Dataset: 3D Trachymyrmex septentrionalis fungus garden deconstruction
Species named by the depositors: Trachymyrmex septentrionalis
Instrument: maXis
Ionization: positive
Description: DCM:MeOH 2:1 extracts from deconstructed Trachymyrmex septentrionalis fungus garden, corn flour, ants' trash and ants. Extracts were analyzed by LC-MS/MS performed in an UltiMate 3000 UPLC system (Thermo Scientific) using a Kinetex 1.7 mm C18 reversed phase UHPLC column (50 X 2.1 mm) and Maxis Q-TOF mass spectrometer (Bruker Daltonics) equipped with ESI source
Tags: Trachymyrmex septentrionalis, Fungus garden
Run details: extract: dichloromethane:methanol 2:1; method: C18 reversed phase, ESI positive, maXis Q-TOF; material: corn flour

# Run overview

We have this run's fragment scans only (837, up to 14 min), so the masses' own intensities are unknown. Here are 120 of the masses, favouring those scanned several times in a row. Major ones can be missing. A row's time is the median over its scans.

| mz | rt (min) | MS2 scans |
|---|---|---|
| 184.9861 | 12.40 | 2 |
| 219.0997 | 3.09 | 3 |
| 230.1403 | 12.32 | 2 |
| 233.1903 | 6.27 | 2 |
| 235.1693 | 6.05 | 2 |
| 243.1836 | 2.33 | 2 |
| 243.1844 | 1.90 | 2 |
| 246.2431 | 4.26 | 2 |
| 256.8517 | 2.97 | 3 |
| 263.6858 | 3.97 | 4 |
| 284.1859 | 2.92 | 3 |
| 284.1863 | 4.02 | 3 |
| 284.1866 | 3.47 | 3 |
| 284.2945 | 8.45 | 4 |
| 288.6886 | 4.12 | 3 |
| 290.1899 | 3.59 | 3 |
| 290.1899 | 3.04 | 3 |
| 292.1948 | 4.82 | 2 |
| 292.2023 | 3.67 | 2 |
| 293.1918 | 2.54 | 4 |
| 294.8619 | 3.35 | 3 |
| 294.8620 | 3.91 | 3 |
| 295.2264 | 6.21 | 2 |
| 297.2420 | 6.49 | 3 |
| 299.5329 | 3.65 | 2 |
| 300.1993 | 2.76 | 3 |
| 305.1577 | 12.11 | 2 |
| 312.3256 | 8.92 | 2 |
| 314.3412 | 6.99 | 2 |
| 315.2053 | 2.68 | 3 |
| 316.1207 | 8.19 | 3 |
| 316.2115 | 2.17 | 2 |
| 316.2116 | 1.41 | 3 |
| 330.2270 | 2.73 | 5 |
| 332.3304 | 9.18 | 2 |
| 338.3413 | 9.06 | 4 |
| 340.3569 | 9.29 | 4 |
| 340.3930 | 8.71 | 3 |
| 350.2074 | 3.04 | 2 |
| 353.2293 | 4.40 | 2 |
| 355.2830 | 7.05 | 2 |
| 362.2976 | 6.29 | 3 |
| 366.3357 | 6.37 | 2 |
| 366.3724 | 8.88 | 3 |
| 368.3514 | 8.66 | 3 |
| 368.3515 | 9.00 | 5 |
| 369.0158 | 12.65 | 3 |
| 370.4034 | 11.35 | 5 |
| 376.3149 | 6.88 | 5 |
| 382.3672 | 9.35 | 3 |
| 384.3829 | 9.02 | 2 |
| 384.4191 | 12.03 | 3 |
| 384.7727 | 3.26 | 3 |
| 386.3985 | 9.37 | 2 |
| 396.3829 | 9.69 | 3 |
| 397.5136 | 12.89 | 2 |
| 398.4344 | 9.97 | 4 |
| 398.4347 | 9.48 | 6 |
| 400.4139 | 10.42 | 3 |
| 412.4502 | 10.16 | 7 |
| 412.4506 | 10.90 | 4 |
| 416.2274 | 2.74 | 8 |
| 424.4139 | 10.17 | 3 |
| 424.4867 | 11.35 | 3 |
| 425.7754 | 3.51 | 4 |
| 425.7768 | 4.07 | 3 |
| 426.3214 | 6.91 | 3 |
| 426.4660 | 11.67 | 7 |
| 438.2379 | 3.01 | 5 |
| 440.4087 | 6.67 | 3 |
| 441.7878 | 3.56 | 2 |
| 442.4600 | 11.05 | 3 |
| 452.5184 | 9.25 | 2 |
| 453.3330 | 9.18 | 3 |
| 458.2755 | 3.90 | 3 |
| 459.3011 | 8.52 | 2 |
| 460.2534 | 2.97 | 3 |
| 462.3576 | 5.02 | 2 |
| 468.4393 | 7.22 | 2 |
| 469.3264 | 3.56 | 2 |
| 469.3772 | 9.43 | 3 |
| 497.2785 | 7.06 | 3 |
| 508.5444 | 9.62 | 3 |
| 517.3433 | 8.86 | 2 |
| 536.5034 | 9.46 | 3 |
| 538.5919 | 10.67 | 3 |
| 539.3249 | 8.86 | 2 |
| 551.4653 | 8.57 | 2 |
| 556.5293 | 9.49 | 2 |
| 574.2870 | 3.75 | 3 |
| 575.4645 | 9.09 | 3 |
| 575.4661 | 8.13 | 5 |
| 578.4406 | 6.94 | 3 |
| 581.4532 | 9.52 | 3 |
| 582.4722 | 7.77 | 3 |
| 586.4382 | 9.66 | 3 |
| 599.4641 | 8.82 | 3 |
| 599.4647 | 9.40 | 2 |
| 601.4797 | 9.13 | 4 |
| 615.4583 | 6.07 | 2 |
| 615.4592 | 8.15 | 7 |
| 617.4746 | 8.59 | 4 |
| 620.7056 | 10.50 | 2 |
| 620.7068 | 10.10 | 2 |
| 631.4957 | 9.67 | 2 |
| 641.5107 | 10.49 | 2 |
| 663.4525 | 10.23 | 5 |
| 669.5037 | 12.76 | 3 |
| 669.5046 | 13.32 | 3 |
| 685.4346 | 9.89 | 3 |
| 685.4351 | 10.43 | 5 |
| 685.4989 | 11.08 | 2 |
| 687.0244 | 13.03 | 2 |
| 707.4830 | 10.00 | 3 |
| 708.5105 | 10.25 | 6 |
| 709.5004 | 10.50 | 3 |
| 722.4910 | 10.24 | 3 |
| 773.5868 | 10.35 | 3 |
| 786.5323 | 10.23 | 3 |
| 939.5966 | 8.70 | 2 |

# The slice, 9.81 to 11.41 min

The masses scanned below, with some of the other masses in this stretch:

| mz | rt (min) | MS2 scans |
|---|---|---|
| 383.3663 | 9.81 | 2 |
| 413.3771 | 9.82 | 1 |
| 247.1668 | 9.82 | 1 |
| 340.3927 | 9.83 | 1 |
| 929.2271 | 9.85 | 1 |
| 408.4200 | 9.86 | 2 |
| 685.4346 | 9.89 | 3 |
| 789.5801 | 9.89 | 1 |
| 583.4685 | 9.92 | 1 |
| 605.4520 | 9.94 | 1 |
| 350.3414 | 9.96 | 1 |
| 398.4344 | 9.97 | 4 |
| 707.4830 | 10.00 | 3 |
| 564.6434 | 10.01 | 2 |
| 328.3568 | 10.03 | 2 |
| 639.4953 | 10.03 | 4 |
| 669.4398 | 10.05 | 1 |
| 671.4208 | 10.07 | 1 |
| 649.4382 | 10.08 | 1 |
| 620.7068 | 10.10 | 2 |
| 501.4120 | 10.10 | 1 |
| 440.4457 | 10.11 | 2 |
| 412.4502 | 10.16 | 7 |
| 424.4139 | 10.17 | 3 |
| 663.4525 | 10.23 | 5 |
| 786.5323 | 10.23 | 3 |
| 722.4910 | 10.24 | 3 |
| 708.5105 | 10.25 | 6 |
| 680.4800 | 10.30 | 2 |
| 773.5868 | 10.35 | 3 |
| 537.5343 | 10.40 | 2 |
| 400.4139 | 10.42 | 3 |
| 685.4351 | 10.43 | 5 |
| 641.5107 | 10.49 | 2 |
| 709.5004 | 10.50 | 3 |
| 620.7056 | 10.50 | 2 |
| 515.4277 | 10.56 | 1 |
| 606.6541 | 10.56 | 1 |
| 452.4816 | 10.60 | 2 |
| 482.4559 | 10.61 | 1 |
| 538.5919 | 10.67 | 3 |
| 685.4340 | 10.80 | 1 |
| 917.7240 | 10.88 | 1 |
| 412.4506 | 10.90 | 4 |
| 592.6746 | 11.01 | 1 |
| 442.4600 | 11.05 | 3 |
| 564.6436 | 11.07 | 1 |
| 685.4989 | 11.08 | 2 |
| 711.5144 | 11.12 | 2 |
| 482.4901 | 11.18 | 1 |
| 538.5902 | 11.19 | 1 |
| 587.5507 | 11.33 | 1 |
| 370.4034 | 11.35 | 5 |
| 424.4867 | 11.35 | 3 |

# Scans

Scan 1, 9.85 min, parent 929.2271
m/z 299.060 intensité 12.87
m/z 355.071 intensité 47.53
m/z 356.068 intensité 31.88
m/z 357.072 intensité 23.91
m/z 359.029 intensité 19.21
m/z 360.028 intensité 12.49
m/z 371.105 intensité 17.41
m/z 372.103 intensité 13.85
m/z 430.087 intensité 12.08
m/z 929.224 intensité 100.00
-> Reads as siloxane background ion.

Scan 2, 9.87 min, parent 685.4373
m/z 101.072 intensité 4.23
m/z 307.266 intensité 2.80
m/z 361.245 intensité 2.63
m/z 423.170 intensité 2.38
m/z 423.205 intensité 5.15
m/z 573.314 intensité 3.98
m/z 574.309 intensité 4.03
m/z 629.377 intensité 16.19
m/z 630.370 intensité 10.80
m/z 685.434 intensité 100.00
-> Ion formula probably C42H63NaO4P+. Another ion of the same compound would help confirm this.

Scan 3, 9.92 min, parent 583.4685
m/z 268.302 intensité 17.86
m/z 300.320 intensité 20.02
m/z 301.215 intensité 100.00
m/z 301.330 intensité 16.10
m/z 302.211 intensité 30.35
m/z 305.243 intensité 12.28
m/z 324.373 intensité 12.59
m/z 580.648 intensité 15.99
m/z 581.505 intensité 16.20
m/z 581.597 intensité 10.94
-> Ion formula probably C36H64NaO4+. A better scan would help confirm this.

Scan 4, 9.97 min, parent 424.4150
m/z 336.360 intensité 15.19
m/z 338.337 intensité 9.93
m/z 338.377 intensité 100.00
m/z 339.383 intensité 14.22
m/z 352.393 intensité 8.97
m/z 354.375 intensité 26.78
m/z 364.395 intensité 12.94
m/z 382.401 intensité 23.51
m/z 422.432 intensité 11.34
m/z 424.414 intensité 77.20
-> The ion is C27H54NO2+. A better scan would help confirm this.
Peak assignments:
424.414 C27H54NO2+ precursor
364.395 C25H50N+
354.375 C23H48NO+
352.393 C24H50N+
338.377 C23H48N+

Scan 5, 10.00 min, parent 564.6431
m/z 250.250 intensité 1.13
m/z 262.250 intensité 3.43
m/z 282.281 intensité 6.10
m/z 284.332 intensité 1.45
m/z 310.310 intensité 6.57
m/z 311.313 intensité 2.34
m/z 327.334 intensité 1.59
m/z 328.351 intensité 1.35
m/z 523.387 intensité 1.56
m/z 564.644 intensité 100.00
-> Ion formula probably C39H82N+. A better scan would help confirm this.

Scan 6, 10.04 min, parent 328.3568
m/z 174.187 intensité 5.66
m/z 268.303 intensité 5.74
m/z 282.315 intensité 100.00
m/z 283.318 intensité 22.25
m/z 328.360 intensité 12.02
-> Ion formula probably C21H46NO+.
Peak assignments:
328.360 C21H46NO+ precursor
282.315 C19H40N+
174.187 C10H24NO+

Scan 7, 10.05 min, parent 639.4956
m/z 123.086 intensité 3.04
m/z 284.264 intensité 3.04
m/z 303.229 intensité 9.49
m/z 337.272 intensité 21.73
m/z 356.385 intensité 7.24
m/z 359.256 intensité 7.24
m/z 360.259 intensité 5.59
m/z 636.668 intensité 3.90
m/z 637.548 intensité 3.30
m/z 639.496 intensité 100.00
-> Ion formula probably C41H67O5+. A better scan would help confirm this.

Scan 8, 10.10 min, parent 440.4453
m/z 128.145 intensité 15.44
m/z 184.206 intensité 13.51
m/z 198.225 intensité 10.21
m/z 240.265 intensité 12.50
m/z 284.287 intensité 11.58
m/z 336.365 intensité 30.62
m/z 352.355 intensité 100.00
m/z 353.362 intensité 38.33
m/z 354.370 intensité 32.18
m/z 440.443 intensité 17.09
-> Ion formula probably C28H58NO2+.

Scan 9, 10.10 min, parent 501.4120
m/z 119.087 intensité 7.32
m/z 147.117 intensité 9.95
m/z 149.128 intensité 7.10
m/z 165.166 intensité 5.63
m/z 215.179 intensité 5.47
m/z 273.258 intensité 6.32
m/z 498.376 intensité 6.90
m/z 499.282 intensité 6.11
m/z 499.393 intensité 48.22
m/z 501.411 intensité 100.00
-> Ion formula probably C33H57OS+.

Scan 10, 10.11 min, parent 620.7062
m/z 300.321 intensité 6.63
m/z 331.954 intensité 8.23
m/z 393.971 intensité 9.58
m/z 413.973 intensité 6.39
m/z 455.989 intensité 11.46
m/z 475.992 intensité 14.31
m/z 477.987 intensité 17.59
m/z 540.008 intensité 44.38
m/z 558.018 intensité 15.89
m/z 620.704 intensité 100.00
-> Reads as inorganic or metal-containing ion.

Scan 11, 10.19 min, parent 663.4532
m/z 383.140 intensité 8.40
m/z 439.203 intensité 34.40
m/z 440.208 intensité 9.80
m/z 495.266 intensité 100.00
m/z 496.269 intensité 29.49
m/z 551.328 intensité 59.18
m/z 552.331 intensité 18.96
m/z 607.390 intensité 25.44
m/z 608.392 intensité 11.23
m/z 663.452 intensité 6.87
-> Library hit: Tris(2,4-di-tert-butylphenyl)phosphate; C42H63O4P; [M+H]+; CC(C)(C)c1ccc(OP(=O)(Oc2ccc(C(C)(C)C)cc2C(C)(C)C)Oc2ccc(C(C)(C)C)cc2C(C)(C)C)c(C(C)(C)C)c1. Belongs to Organic acids and derivatives > Organic phosphoric acids and derivatives.
Peak assignments:
663.452 C42H64O4P+ precursor
607.390 C38H56O4P+
551.328 C34H48O4P+
495.266 C30H40O4P+
439.203 C26H32O4P+
383.140 C22H24O4P+

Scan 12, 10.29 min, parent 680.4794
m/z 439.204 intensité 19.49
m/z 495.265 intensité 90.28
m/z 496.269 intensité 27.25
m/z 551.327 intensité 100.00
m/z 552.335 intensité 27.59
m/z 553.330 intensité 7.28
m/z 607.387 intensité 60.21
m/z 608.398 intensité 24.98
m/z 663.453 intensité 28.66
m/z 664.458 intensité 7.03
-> Appears at about the same time as scan 11, and the two masses fit one molecule, C42H63O4P, as [M+H]+ there and [M+NH4]+ here. [M+NH4]+ of C42H63O4P, probably Tris(2,4-di-tert-butylphenyl)phosphate, CC(C)(C)c1ccc(OP(=O)(Oc2ccc(C(C)(C)C)cc2C(C)(C)C)Oc2ccc(C(C)(C)C)cc2C(C)(C)C)c(C(C)(C)C)c1. Likely class: Organic phosphoric acids and derivatives.
Structure candidates for C42H63O4P [M+NH4]+, most likely first:
0.80 Tris(2,4-di-tert-butylphenyl)phosphate, CC(C)(C)c1ccc(OP(=O)(Oc2ccc(C(C)(C)C)cc2C(C)(C)C)Oc2ccc(C(C)(C)C)cc2C(C)(C)C)c(C(C)(C)C)c1
0.20 not listed
Peak assignments:
663.453 C42H64O4P+
608.398 C38H57O4P+•
552.335 C34H49O4P+•
551.327 C34H48O4P+
495.265 C30H40O4P+
439.204 C26H32O4P+

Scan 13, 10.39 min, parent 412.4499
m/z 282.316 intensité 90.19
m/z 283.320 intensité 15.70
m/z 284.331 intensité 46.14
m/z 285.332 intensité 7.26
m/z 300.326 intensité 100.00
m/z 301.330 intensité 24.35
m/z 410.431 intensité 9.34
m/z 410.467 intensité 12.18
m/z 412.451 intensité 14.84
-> Ion formula probably C27H58NO+.
Peak assignments:
412.451 C27H58NO+ precursor
300.326 C19H42NO+
284.331 C19H42N+
282.316 C19H40N+

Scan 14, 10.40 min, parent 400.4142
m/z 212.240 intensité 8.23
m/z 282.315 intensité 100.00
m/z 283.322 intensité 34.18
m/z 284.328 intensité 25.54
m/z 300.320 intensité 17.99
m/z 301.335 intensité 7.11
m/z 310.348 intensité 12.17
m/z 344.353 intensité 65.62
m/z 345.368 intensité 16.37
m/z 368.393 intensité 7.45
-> Ion formula probably C25H54NO2+. A better scan would help confirm this.
Peak assignments:
344.353 C21H46NO2+
310.348 C21H44N+
282.315 C19H40N+

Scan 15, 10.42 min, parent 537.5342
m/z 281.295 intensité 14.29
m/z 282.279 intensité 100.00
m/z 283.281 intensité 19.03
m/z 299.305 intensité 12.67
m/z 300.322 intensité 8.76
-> Tentatively N-[2-(hexadecanoylamino)ethyl]hexadecanamide, CCCCCCCCCCCCCCCC(=O)NCCNC(=O)CCCCCCCCCCCCCCC or a related isomer (C34H68N2O2, [M+H]+).
Peak assignments:
299.305 C18H39N2O+
282.279 C18H36NO+
281.295 C18H37N2+

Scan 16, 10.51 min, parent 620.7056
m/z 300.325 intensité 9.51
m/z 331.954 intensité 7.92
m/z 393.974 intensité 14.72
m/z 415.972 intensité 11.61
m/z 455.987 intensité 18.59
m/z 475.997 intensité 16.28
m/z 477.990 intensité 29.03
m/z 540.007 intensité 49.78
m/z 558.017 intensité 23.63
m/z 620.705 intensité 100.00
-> Reads as inorganic or metal-containing ion.

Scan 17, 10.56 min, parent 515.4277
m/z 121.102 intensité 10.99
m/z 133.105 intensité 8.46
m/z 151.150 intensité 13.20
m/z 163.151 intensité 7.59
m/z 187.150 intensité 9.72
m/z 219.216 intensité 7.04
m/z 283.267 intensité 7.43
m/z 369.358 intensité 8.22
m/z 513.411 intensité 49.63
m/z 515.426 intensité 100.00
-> Ion formula probably C34H59OS+.

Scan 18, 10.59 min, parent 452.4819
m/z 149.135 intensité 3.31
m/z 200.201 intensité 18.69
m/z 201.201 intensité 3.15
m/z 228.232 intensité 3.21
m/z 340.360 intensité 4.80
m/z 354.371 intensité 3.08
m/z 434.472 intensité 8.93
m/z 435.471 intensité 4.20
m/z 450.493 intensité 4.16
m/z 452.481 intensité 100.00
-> Ion formula probably C30H62NO+.

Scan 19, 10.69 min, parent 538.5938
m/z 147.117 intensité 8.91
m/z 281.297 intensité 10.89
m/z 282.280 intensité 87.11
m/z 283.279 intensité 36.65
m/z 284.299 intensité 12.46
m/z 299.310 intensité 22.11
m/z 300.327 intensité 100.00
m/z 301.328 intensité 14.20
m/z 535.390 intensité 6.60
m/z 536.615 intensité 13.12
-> Ion formula probably C36H76NO+.

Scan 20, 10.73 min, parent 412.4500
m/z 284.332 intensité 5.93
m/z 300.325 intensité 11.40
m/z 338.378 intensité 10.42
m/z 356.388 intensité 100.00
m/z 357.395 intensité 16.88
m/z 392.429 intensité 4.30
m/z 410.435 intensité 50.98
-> Ion formula probably C27H58NO+.
Peak assignments:
356.388 C23H50NO+
338.378 C23H48N+
300.325 C19H42NO+
284.332 C19H42N+

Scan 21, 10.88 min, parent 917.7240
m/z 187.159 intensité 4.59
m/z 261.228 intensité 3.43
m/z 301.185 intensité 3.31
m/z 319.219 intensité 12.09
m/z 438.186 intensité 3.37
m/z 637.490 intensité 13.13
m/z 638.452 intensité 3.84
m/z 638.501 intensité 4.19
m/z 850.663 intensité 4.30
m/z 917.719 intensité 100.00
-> Ion formula probably C57H98NaO7+. A better scan would help confirm this.

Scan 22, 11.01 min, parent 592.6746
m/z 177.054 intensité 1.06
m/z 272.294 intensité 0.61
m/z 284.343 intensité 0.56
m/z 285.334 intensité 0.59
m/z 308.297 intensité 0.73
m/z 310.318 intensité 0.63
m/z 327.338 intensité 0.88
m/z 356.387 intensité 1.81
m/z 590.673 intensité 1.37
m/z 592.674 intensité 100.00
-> Ion formula probably C41H86N+. A better scan would help confirm this.

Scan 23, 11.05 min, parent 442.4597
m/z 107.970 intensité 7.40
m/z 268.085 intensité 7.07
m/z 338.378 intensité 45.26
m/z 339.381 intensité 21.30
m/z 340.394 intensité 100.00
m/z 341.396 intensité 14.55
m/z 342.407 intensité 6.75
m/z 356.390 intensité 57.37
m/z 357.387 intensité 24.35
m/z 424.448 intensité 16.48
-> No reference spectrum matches. Candidate ion formulas, none certain: C28H60NO2+ 0.76. If right, neutral C28H59NO2, [M+H]+. Assuming C28H60NO2+: peaks explained: 356.390 C23H50NO+, 340.394 C23H50N+, 338.378 C23H48N+.

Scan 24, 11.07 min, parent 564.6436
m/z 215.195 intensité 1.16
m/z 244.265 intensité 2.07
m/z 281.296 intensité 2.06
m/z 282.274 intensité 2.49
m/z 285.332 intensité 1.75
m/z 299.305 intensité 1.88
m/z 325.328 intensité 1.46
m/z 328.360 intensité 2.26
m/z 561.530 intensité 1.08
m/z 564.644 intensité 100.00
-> Ion formula probably C39H82N+. A better scan would help confirm this.

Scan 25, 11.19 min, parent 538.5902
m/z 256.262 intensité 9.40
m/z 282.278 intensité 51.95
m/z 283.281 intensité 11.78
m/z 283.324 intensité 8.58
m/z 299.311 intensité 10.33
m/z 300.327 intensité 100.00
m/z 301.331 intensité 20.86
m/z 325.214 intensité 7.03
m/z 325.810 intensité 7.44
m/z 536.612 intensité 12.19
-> Ion formula probably C36H76NO+.

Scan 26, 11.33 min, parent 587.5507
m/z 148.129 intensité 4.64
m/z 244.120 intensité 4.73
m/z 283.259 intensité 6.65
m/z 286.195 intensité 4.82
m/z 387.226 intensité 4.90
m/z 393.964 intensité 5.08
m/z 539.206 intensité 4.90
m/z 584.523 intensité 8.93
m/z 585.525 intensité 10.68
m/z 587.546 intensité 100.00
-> Ion formula probably C36H72N2NaO2+. Another ion of the same compound would help confirm this.

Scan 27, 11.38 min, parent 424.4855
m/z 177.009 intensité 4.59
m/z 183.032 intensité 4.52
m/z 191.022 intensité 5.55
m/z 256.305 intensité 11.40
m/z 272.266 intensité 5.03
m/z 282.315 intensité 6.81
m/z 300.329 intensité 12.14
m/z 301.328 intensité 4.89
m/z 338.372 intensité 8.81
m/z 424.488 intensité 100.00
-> Ion formula probably C29H62N+. A better scan would help confirm this.

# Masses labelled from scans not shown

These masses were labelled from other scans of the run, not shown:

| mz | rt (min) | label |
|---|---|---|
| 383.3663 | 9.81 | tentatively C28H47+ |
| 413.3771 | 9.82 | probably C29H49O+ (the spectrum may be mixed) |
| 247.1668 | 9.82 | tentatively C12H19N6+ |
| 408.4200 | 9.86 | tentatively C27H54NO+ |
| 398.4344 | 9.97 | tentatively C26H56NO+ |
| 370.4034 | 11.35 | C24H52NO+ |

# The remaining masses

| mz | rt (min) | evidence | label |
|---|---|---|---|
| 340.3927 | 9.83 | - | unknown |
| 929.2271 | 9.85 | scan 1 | probably a siloxane background ion |
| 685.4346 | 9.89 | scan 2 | tentatively C42H63NaO4P+ |
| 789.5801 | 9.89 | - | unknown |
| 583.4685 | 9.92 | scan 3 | tentatively C36H64NaO4+ |
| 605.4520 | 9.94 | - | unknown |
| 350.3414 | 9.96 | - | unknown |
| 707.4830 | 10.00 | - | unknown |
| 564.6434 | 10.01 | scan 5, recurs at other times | tentatively C39H82N+ (perhaps background, or a peak's tail) |
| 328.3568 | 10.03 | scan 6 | tentatively C21H46NO+ |
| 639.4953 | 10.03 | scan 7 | tentatively C41H67O5+ |
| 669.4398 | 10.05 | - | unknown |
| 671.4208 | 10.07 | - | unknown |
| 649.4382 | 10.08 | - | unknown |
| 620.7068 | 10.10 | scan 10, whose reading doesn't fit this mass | unknown |
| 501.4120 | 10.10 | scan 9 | tentatively C33H57OS+ |
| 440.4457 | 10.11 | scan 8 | tentatively C28H58NO2+ |
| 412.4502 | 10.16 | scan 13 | tentatively C27H58NO+ |
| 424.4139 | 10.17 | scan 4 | probably C27H54NO2+ |
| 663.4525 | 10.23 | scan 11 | putatively Tris(2,4-di-tert-butylphenyl)phosphate, C42H63O4P [M+H]+, usually a lab contaminant |
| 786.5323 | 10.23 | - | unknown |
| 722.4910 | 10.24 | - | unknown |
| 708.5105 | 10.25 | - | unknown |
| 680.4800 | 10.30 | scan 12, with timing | probably [M+NH4]+ of the molecule that gives 663.4525 (putatively Tris(2,4-di-tert-butylphenyl)phosphate), usually a lab contaminant |
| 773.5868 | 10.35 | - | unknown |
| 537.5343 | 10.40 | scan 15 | tentatively N-[2-(hexadecanoylamino)ethyl]hexadecanamide or an isomer, C34H68N2O2 [M+H]+, usually a lab contaminant |
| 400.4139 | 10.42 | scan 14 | tentatively C25H54NO2+ |
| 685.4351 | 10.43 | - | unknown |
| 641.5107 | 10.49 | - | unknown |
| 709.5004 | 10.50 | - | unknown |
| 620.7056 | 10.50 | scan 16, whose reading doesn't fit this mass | unknown |
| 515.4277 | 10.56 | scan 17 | tentatively C34H59OS+ |
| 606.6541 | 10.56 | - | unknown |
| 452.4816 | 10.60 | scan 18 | tentatively C30H62NO+ |
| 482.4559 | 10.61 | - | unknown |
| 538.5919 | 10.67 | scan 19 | tentatively C36H76NO+ |
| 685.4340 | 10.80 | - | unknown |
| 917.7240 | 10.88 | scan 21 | tentatively C57H98NaO7+ |
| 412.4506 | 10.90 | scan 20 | tentatively C27H58NO+ |
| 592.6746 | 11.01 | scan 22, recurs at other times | tentatively C41H86N+ (perhaps background, or a peak's tail) |
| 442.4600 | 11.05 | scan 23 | unknown |
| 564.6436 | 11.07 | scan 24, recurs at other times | tentatively C39H82N+ (perhaps background, or a peak's tail) |
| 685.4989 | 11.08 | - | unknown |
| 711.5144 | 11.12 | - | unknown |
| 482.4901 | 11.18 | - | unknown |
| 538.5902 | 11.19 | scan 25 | tentatively C36H76NO+ |
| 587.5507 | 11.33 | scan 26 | tentatively C36H72N2NaO2+ |
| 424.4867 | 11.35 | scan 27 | tentatively C29H62N+ |

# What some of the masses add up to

- At 10.23 min, 2 masses probably come from one molecule, putatively Tris(2,4-di-tert-butylphenyl)phosphate (C42H63O4P), usually a lab contaminant: 663.4525 [M+H]+ and 680.4800 [M+NH4]+.